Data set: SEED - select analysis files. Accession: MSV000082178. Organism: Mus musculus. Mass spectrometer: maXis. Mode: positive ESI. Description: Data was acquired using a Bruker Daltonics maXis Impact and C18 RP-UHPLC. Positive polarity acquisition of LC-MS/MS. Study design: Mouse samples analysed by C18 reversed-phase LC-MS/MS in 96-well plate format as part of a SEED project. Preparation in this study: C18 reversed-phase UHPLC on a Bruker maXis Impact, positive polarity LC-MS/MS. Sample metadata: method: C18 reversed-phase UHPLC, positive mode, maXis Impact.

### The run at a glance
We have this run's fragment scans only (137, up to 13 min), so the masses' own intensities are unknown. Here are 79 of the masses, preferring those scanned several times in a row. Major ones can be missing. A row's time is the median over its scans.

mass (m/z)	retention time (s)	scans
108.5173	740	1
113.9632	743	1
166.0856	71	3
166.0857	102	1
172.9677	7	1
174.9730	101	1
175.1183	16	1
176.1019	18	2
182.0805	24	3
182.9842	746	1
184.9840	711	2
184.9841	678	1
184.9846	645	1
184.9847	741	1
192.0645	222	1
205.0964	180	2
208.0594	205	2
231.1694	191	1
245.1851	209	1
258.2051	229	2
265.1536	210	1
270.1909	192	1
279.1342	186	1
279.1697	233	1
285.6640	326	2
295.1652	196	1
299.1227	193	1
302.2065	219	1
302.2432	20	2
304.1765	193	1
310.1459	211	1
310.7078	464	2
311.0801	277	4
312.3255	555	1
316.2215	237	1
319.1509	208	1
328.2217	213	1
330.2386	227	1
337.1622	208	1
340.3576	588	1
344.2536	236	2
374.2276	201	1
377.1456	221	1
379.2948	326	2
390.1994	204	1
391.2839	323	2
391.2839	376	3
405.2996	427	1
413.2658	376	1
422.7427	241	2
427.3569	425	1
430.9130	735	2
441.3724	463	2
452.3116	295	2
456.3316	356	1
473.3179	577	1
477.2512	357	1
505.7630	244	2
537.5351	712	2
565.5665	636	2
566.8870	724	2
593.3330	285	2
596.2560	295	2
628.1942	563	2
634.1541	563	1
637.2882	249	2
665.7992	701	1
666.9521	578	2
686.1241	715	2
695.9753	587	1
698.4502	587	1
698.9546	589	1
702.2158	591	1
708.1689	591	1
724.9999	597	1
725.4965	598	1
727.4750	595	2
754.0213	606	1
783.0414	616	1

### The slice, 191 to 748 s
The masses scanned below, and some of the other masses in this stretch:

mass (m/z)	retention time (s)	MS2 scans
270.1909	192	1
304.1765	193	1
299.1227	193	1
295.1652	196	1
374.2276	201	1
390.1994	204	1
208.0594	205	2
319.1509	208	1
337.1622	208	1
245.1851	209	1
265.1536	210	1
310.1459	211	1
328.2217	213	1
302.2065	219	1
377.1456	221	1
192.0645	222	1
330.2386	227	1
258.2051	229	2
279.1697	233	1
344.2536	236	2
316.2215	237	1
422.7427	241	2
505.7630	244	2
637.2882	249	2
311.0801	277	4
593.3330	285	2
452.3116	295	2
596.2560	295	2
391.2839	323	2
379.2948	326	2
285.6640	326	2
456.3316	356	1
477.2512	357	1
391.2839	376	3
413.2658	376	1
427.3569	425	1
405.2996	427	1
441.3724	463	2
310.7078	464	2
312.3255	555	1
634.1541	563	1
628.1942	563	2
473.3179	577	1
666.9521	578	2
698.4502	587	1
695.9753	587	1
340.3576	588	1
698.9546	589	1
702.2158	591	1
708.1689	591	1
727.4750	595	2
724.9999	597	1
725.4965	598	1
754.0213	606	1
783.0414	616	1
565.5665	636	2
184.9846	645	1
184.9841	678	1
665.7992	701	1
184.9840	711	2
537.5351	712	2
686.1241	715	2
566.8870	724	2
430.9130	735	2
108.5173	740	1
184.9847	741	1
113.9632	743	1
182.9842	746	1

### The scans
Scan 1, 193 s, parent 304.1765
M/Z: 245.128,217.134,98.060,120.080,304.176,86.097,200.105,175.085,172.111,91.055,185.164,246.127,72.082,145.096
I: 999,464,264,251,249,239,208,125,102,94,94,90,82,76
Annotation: Tentatively N=C(N)NCCCC1NC(=O)C(Cc2ccccc2)NC1=O or a related isomer (C15H21N5O2, [M+H]+). (p = 0.52). Likely class: Carboxylic acids and derivatives.
Ranked candidates for C15H21N5O2 [M+H]+:
- N=C(N)NCCCC1NC(=O)C(Cc2ccccc2)NC1=O (45%)
- none of these (55%)
Peak assignments:
- 304.176 C15H22N5O2+ (precursor)
- 245.128 C14H17N2O2+
- 200.105 C13H14NO+
- 175.085 C10H11N2O+
- 172.111 C12H14N+
- 145.096 C6H13N2O2+
- 120.080 C8H10N+
- 98.060 C5H8NO+
- 91.055 C7H7+

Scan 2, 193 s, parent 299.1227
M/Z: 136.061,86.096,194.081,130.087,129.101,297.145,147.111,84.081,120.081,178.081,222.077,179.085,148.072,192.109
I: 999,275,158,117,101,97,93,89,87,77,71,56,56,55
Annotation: Formula candidates: C13H19N2O6+, score 0.60. If right, neutral C13H18N2O6, [M+H]+. Assuming C13H19N2O6+: fragments: 194.081 C10H12NO3+, 147.111 C6H15N2O2+, 130.087 C6H12NO2+, 129.101 C6H13N2O+, 120.081 C8H10N+, 86.096 C5H12N+, 84.081 C5H10N+.

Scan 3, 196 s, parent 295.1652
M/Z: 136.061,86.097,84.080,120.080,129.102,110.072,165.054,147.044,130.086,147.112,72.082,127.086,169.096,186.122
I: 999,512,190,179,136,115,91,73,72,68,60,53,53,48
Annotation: Tentatively H-Leu-Tyr-OH, CC(C)CC(N)C(=O)NC(Cc1ccc(O)cc1)C(=O)O or a related isomer (C15H22N2O4, [M+H]+). (p = 0.65). Likely class: Carboxylic acids and derivatives. This scan alone may not settle the call.
Peak assignments:
- 169.096 C8H13N2O2+
- 165.054 C9H9O3+
- 147.112 C6H15N2O2+
- 147.044 C9H7O2+
- 136.061 C7H8N2O+•
- 130.086 C6H12NO2+
- 129.102 C6H13N2O+
- 127.086 C6H11N2O+
- 120.080 C8H10N+
- 86.097 C5H12N+
- 84.080 C5H10N+

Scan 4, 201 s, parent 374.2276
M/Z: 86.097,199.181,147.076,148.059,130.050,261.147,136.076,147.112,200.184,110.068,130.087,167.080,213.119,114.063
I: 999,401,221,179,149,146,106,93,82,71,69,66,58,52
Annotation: Tentatively Leu-Ile-Glu, CCC(C)C(NC(=O)C(N)CC(C)C)C(=O)NC(CCC(=O)O)C(=O)O or a related isomer (C17H31N3O6, [M+H]+). (p = 0.51).
Peak assignments:
- 261.147 C16H21O3+
- 199.181 C11H23N2O+
- 167.080 C8H11N2O2+
- 148.059 C5H10NO4+
- 147.112 C6H15N2O2+
- 147.076 C5H11N2O3+
- 136.076 C8H10NO+
- 130.087 C6H12NO2+
- 130.050 C5H8NO3+
- 86.097 C5H12N+

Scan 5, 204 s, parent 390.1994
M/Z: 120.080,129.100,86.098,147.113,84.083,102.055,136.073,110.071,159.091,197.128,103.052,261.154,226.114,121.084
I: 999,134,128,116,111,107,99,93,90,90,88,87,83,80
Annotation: Best ion formula, uncertain: C18H29N3NaO5+. Another ion of the same compound would help confirm this. (p = 0.69).
Peak assignments:
- 261.154 C13H22N2NaO2+
- 226.114 C8H17N3NaO3+
- 159.091 C10H11N2+
- 136.073 C6H11NNaO+
- 120.080 C8H10N+
- 110.071 C5H8N3+
- 102.055 C4H8NO2+

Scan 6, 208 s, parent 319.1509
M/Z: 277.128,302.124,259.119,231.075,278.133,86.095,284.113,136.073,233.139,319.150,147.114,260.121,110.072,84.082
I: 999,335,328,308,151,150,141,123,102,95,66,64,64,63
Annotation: Best ion formula, uncertain: C14H19N6O3+. (p = 0.77).
Peak assignments:
- 319.150 C14H19N6O3+ (precursor)
- 302.124 C14H16N5O3+
- 284.113 C14H14N5O2+
- 277.128 C13H17N4O3+
- 259.119 C13H15N4O2+
- 233.139 C12H17N4O+
- 231.075 C12H11N2O3+
- 136.073 C6H8N4+•
- 86.095 C5H12N+

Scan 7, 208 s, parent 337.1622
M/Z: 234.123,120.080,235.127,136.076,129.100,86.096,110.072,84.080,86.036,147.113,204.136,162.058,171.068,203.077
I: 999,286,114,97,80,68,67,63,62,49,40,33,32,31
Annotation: Best ion formula, uncertain: C14H21N6O4+. Another ion of the same compound would help confirm this. (p = 0.57).
Peak assignments:
- 234.123 C12H16N3O2+
- 136.076 C8H10NO+
- 120.080 C8H10N+
- 86.096 C5H12N+
- 84.080 C5H10N+

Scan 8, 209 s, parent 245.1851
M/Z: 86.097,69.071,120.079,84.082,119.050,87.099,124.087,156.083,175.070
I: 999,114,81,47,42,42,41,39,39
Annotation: Tentatively Leucylleucine, CC(C)CC(N)C(=O)NC(CC(C)C)C(=O)O or a related isomer (C12H24N2O3, [M+H]+). (p = 0.65). Likely class: Carboxylic acids and derivatives.
Ranked candidates for C12H24N2O3 [M+H]+:
- Leucylleucine, CC(C)CC(N)C(=O)NC(CC(C)C)C(=O)O (8%)
- Isoleucylisoleucine, CCC(C)C(N)C(=O)NC(C(=O)O)C(C)CC (6%)
- H-Leu-Ile-OH, CCC(C)C(NC(=O)C(N)CC(C)C)C(=O)O (6%)
- H-Ile-Leu-OH, CCC(C)C(N)C(=O)NC(CC(C)C)C(=O)O (3%)
- none of these (77%)
Peak assignments:
- 120.079 C8H10N+
- 119.050 C8H7O+
- 86.097 C5H12N+

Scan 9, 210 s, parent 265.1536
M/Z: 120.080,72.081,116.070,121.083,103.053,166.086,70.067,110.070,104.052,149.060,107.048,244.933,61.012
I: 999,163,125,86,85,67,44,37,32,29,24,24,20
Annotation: Ion C14H21N2O3+, likely [M+H]+ of C14H20N2O3; structure open. (p = 0.97). Likely class: Carboxylic acids and derivatives.
Ranked candidates for C14H20N2O3 [M+H]+:
- Valylphenylalanine, CC(C)C(N)C(=O)NC(Cc1ccccc1)C(=O)O (10%)
- none of these (90%)
Peak assignments:
- 166.086 C9H12NO2+
- 120.080 C8H10N+
- 116.070 C5H10NO2+
- 103.053 C8H7+
- 72.081 C4H10N+

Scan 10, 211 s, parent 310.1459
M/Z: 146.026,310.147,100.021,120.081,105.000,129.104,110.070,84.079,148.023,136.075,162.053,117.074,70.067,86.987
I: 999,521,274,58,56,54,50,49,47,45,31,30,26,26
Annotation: Formula candidates: C16H24NO3S+, score 0.68. If right, neutral C16H23NO3S, [M+H]+. Assuming C16H24NO3S+: assigned product ions: 146.026 C5H8NO2S+, 136.075 C8H10NO+, 120.081 C8H10N+, 105.000 C3H5O2S+, 100.021 C4H6NS+, 84.079 C5H10N+.

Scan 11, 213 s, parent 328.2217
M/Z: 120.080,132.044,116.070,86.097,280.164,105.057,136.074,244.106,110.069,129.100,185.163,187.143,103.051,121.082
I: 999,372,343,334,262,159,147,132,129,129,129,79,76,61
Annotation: Ion C16H30N3O4+, likely [M+H]+ of C16H29N3O4; structure open. (p = 0.85).
Peak assignments:
- 280.164 C14H22N3O3+
- 187.143 C9H19N2O2+
- 185.163 C10H21N2O+
- 136.074 C8H10NO+
- 132.044 C8H6NO+
- 120.080 C8H10N+
- 116.070 C5H10NO2+
- 105.057 C7H7N+•

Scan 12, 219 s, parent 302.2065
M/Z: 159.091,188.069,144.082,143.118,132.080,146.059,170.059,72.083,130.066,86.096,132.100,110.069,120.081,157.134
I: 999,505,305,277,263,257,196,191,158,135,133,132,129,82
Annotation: Best ion formula, uncertain: C14H28N3O4+. (p = 0.69).
Peak assignments:
- 159.091 C10H11N2+
- 157.134 C8H17N2O+
- 146.059 C9H8NO+
- 143.118 C7H15N2O+
- 132.080 C9H10N+
- 120.081 C8H10N+
- 86.096 C5H12N+

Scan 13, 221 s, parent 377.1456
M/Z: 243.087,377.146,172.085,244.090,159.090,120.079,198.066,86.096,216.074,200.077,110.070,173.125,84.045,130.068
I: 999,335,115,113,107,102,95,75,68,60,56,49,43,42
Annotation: [M+H]+ of C17H20N4O6, probably Riboflavin, Cc1cc2nc3c(=O)[nH]c(=O)nc-3n(CC(O)C(O)C(O)CO)c2cc1C. (p = 0.90). Likely class: Pteridines and derivatives.
Ranked candidates for C17H20N4O6 [M+H]+:
- Riboflavin, Cc1cc2nc3c(=O)[nH]c(=O)nc-3n(CC(O)C(O)C(O)CO)c2cc1C (90%)
- none of these (10%)
Peak assignments:
- 377.146 C17H21N4O6+ (precursor)
- 216.074 C11H10N3O2+
- 198.066 C11H8N3O+
- 172.085 C10H10N3+
- 159.090 C10H11N2+
- 120.079 C8H10N+
- 110.070 C5H8N3+
- 86.096 C5H12N+
- 84.045 C4H6NO+

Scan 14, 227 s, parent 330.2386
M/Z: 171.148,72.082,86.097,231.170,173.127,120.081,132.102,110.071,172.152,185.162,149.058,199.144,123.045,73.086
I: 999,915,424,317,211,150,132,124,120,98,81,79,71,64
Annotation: Ion C16H32N3O4+, likely [M+H]+ of C16H31N3O4; structure open. (p = 0.94).
Ranked candidates for C16H31N3O4 [M+H]+:
- Val-Val-Leu, CC(C)CC(NC(=O)C(NC(=O)C(N)C(C)C)C(C)C)C(=O)O (29%)
- Val-Val-Ile, CCC(C)C(NC(=O)C(NC(=O)C(N)C(C)C)C(C)C)C(=O)O (18%)
- none of these (53%)
Peak assignments:
- 231.170 C11H23N2O3+
- 199.144 C10H19N2O2+
- 173.127 C8H17N2O2+
- 171.148 C9H19N2O+
- 132.102 C6H14NO2+
- 120.081 C8H10N+
- 110.071 C5H8N3+
- 86.097 C5H12N+

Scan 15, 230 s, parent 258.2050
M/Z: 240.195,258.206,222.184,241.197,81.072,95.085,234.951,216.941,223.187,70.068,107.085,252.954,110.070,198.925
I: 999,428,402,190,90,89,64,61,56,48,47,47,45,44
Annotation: Ion C14H28NO3+, likely [M+H]+ of C14H27NO3; structure open. This scan alone may not settle the call. (p = 0.86).
Ranked candidates for C14H27NO3 [M+H]+:
- CC1NC(CCCCCCCC(=O)O)CCC1O (10%)
- none of these (90%)
Peak assignments:
- 258.206 C14H28NO3+ (precursor)
- 240.195 C14H26NO2+
- 222.184 C14H24NO+
- 107.085 C8H11+
- 95.085 C7H11+

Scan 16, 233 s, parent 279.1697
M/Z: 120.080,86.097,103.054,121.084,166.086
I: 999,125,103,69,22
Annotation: Tentatively H-Phe-Leu-OH, CC(C)CC(NC(=O)C(N)Cc1ccccc1)C(=O)O or a related isomer (C15H22N2O3, [M+H]+). (p = 0.55). Likely class: Carboxylic acids and derivatives.
Peak assignments:
- 120.080 C8H10N+
- 103.054 C8H7+
- 86.097 C5H12N+

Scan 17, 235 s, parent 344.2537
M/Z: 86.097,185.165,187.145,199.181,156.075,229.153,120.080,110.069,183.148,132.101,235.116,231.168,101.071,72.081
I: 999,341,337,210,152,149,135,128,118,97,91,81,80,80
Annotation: Ion C17H34N3O4+, likely [M+H]+ of C17H33N3O4; structure open. This scan alone may not settle the call. (p = 0.91).
Peak assignments:
- 231.168 C11H23N2O3+
- 229.153 C11H21N2O3+
- 199.181 C11H23N2O+
- 185.165 C10H21N2O+
- 183.148 C10H19N2O+
- 156.075 C6H10N3O2+
- 132.101 C6H14NO2+
- 120.080 C8H10N+
- 101.071 C4H9N2O+
- 86.097 C5H12N+
- 72.081 C4H10N+

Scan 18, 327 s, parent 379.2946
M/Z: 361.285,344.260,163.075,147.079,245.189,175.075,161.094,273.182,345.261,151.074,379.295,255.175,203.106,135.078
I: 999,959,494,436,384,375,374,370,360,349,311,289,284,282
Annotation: Best ion formula, uncertain: C22H39N2O3+. (p = 0.54).
Peak assignments:
- 379.295 C22H39N2O3+ (precursor)
- 361.285 C22H37N2O2+
- 245.189 C17H25O+
- 203.106 C13H15O2+
- 175.075 C11H11O2+
- 163.075 C10H11O2+
- 161.094 C11H13O+
- 151.074 C9H11O2+
- 147.079 C10H11O+

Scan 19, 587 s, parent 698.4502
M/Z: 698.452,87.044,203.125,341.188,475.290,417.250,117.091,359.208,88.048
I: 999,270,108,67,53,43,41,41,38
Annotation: Likely siloxane background ion. This scan alone may not settle the call. (p = 0.93)

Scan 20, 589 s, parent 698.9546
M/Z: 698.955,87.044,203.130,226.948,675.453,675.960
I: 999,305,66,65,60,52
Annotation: Likely siloxane background ion. This scan alone may not settle the call. (p = 0.80)

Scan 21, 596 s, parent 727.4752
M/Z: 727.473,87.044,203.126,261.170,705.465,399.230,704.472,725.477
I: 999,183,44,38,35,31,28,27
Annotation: Formula candidates: C36H72O12P+, score 0.13; C43H67O9+, score 0.11. Fragments with one fitting formula: 87.044 C4H7O2+.

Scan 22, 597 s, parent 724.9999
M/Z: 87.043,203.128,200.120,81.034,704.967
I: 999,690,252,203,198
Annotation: Fragments with one fitting formula: 87.043 C4H7O2+, 81.034 C5H5O+.

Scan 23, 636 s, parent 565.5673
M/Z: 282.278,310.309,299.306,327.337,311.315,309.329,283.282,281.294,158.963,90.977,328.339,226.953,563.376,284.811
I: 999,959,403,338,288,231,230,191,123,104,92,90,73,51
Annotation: Likely N-[2-(hexadecanoylamino)ethyl]octadecanamide, CCCCCCCCCCCCCCCCCC(=O)NCCNC(=O)CCCCCCCCCCCCCCC or a close isomer (C36H72N2O2, [M+H]+). (p = 0.72).
Peak assignments:
- 327.337 C20H43N2O+
- 310.309 C20H40NO+
- 299.306 C18H39N2O+
- 282.278 C18H36NO+
- 281.294 C18H37N2+

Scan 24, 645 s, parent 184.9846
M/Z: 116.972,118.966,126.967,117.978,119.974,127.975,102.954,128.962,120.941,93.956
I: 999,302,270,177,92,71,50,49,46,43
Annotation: Likely inorganic or metal-containing ion. (p = 0.80)

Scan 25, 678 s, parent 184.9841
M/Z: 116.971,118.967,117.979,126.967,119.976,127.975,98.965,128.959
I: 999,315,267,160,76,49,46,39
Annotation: Likely inorganic or metal-containing ion. (p = 0.80)

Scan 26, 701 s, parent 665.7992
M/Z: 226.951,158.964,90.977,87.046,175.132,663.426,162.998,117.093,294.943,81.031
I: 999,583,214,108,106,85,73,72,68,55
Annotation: Likely inorganic or metal-containing ion. This scan alone may not settle the call. (p = 0.70)

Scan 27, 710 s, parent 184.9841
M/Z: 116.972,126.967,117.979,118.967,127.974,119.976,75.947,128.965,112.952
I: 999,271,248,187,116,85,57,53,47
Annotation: Likely inorganic or metal-containing ion. (p = 0.80)

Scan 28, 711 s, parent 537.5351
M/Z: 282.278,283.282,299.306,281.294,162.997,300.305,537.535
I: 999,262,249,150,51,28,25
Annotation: Tentatively N-[2-(hexadecanoylamino)ethyl]hexadecanamide, CCCCCCCCCCCCCCCC(=O)NCCNC(=O)CCCCCCCCCCCCCCC or a related isomer (C34H68N2O2, [M+H]+). (p = 0.68). Likely class: Fatty Acyls.
Peak assignments:
- 537.535 C34H69N2O2+ (precursor)
- 299.306 C18H39N2O+
- 282.278 C18H36NO+
- 281.294 C18H37N2+

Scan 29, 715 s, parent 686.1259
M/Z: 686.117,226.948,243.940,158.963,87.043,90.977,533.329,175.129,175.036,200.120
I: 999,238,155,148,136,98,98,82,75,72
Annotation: Likely inorganic or metal-containing ion. (p = 0.80)

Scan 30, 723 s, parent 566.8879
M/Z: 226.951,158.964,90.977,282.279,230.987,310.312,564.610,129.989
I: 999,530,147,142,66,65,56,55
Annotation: Likely salt cluster ion. (p = 0.80)

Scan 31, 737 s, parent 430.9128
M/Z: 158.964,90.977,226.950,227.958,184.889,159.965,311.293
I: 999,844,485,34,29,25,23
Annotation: Likely salt cluster ion. (p = 0.80)

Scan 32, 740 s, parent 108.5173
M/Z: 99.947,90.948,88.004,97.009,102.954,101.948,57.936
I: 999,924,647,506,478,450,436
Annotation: Likely inorganic or metal-containing ion. This scan alone may not settle the call. (p = 0.59)

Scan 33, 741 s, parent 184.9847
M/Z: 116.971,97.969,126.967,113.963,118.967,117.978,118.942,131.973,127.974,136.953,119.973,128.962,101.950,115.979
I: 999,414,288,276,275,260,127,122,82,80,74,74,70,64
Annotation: Likely inorganic or metal-containing ion. (p = 0.80)

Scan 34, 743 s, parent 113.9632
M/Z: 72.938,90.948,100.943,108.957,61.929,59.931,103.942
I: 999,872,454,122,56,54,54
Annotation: Likely inorganic or metal-containing ion. (p = 0.80)

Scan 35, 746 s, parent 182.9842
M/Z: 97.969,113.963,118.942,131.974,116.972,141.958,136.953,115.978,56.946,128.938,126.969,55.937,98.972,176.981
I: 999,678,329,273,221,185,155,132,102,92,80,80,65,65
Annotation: Likely inorganic or metal-containing ion. (p = 0.80)

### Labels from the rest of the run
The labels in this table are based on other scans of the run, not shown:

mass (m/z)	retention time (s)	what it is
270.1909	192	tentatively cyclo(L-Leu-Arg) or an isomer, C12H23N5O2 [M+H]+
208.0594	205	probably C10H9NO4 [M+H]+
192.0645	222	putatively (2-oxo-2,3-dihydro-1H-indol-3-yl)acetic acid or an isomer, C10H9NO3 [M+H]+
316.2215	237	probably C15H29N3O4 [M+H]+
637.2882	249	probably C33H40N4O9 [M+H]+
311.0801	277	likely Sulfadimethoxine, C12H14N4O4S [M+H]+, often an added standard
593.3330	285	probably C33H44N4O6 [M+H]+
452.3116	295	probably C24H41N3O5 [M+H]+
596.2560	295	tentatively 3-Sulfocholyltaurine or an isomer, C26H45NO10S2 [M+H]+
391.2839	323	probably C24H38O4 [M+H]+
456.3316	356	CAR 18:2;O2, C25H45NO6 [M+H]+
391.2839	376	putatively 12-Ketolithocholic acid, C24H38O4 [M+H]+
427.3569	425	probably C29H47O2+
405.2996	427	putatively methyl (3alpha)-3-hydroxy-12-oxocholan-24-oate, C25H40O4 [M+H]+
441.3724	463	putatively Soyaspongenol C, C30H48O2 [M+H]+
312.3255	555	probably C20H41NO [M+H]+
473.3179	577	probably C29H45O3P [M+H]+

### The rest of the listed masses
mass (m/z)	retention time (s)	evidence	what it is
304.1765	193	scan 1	tentatively N=C(N)NCCCC1NC(=O)C(Cc2ccccc2)NC1=O or an isomer, C15H21N5O2 [M+H]+
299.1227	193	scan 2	unlabelled
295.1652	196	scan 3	tentatively H-Leu-Tyr-OH or an isomer, C15H22N2O4 [M+H]+
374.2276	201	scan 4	tentatively Leu-Ile-Glu or an isomer, C17H31N3O6 [M+H]+
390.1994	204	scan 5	tentatively C18H29N3NaO5+
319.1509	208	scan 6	tentatively C14H19N6O3+
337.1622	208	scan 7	tentatively C14H21N6O4+
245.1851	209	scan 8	tentatively Leucylleucine or an isomer, C12H24N2O3 [M+H]+
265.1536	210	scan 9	probably C14H20N2O3 [M+H]+
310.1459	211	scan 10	unlabelled
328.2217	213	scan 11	probably C16H29N3O4 [M+H]+
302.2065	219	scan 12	tentatively C14H28N3O4+
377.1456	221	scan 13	likely Riboflavin, C17H20N4O6 [M+H]+
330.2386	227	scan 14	probably C16H31N3O4 [M+H]+
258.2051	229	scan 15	probably C14H27NO3 [M+H]+
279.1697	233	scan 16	tentatively H-Phe-Leu-OH or an isomer, C15H22N2O3 [M+H]+
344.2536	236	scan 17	probably C17H33N3O4 [M+H]+
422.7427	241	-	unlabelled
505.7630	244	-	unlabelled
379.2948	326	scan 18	tentatively C22H39N2O3+
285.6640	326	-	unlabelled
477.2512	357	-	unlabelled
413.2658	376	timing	probably [M+Na]+ of the molecule that gives 391.2839 (putatively 12-Ketolithocholic acid)
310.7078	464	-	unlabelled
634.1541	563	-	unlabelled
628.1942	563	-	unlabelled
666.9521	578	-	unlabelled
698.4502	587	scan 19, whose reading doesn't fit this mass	unlabelled
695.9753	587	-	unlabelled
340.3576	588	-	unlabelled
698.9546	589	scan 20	probably a siloxane background ion
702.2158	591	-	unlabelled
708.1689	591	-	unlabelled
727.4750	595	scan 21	unlabelled
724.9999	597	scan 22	unlabelled
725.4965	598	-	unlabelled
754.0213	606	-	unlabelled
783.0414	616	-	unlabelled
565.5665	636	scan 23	likely N-[2-(hexadecanoylamino)ethyl]octadecanamide or an isomer, C36H72N2O2 [M+H]+, usually a lab contaminant
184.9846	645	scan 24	probably an inorganic or metal-containing ion
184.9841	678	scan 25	probably an inorganic or metal-containing ion
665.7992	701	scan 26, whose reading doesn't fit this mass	unlabelled
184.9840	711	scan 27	probably an inorganic or metal-containing ion
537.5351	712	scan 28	tentatively N-[2-(hexadecanoylamino)ethyl]hexadecanamide or an isomer, C34H68N2O2 [M+H]+, usually a lab contaminant
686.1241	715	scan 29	probably an inorganic or metal-containing ion
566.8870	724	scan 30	probably a salt cluster ion
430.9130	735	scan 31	probably a salt cluster ion
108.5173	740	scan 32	probably an inorganic or metal-containing ion
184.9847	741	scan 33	probably an inorganic or metal-containing ion
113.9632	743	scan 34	probably an inorganic or metal-containing ion
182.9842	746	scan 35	probably an inorganic or metal-containing ion

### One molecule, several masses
- At 376 s, 2 masses probably come from one molecule, putatively 12-Ketolithocholic acid (C24H38O4): 391.2839 [M+H]+ and 413.2658 [M+Na]+.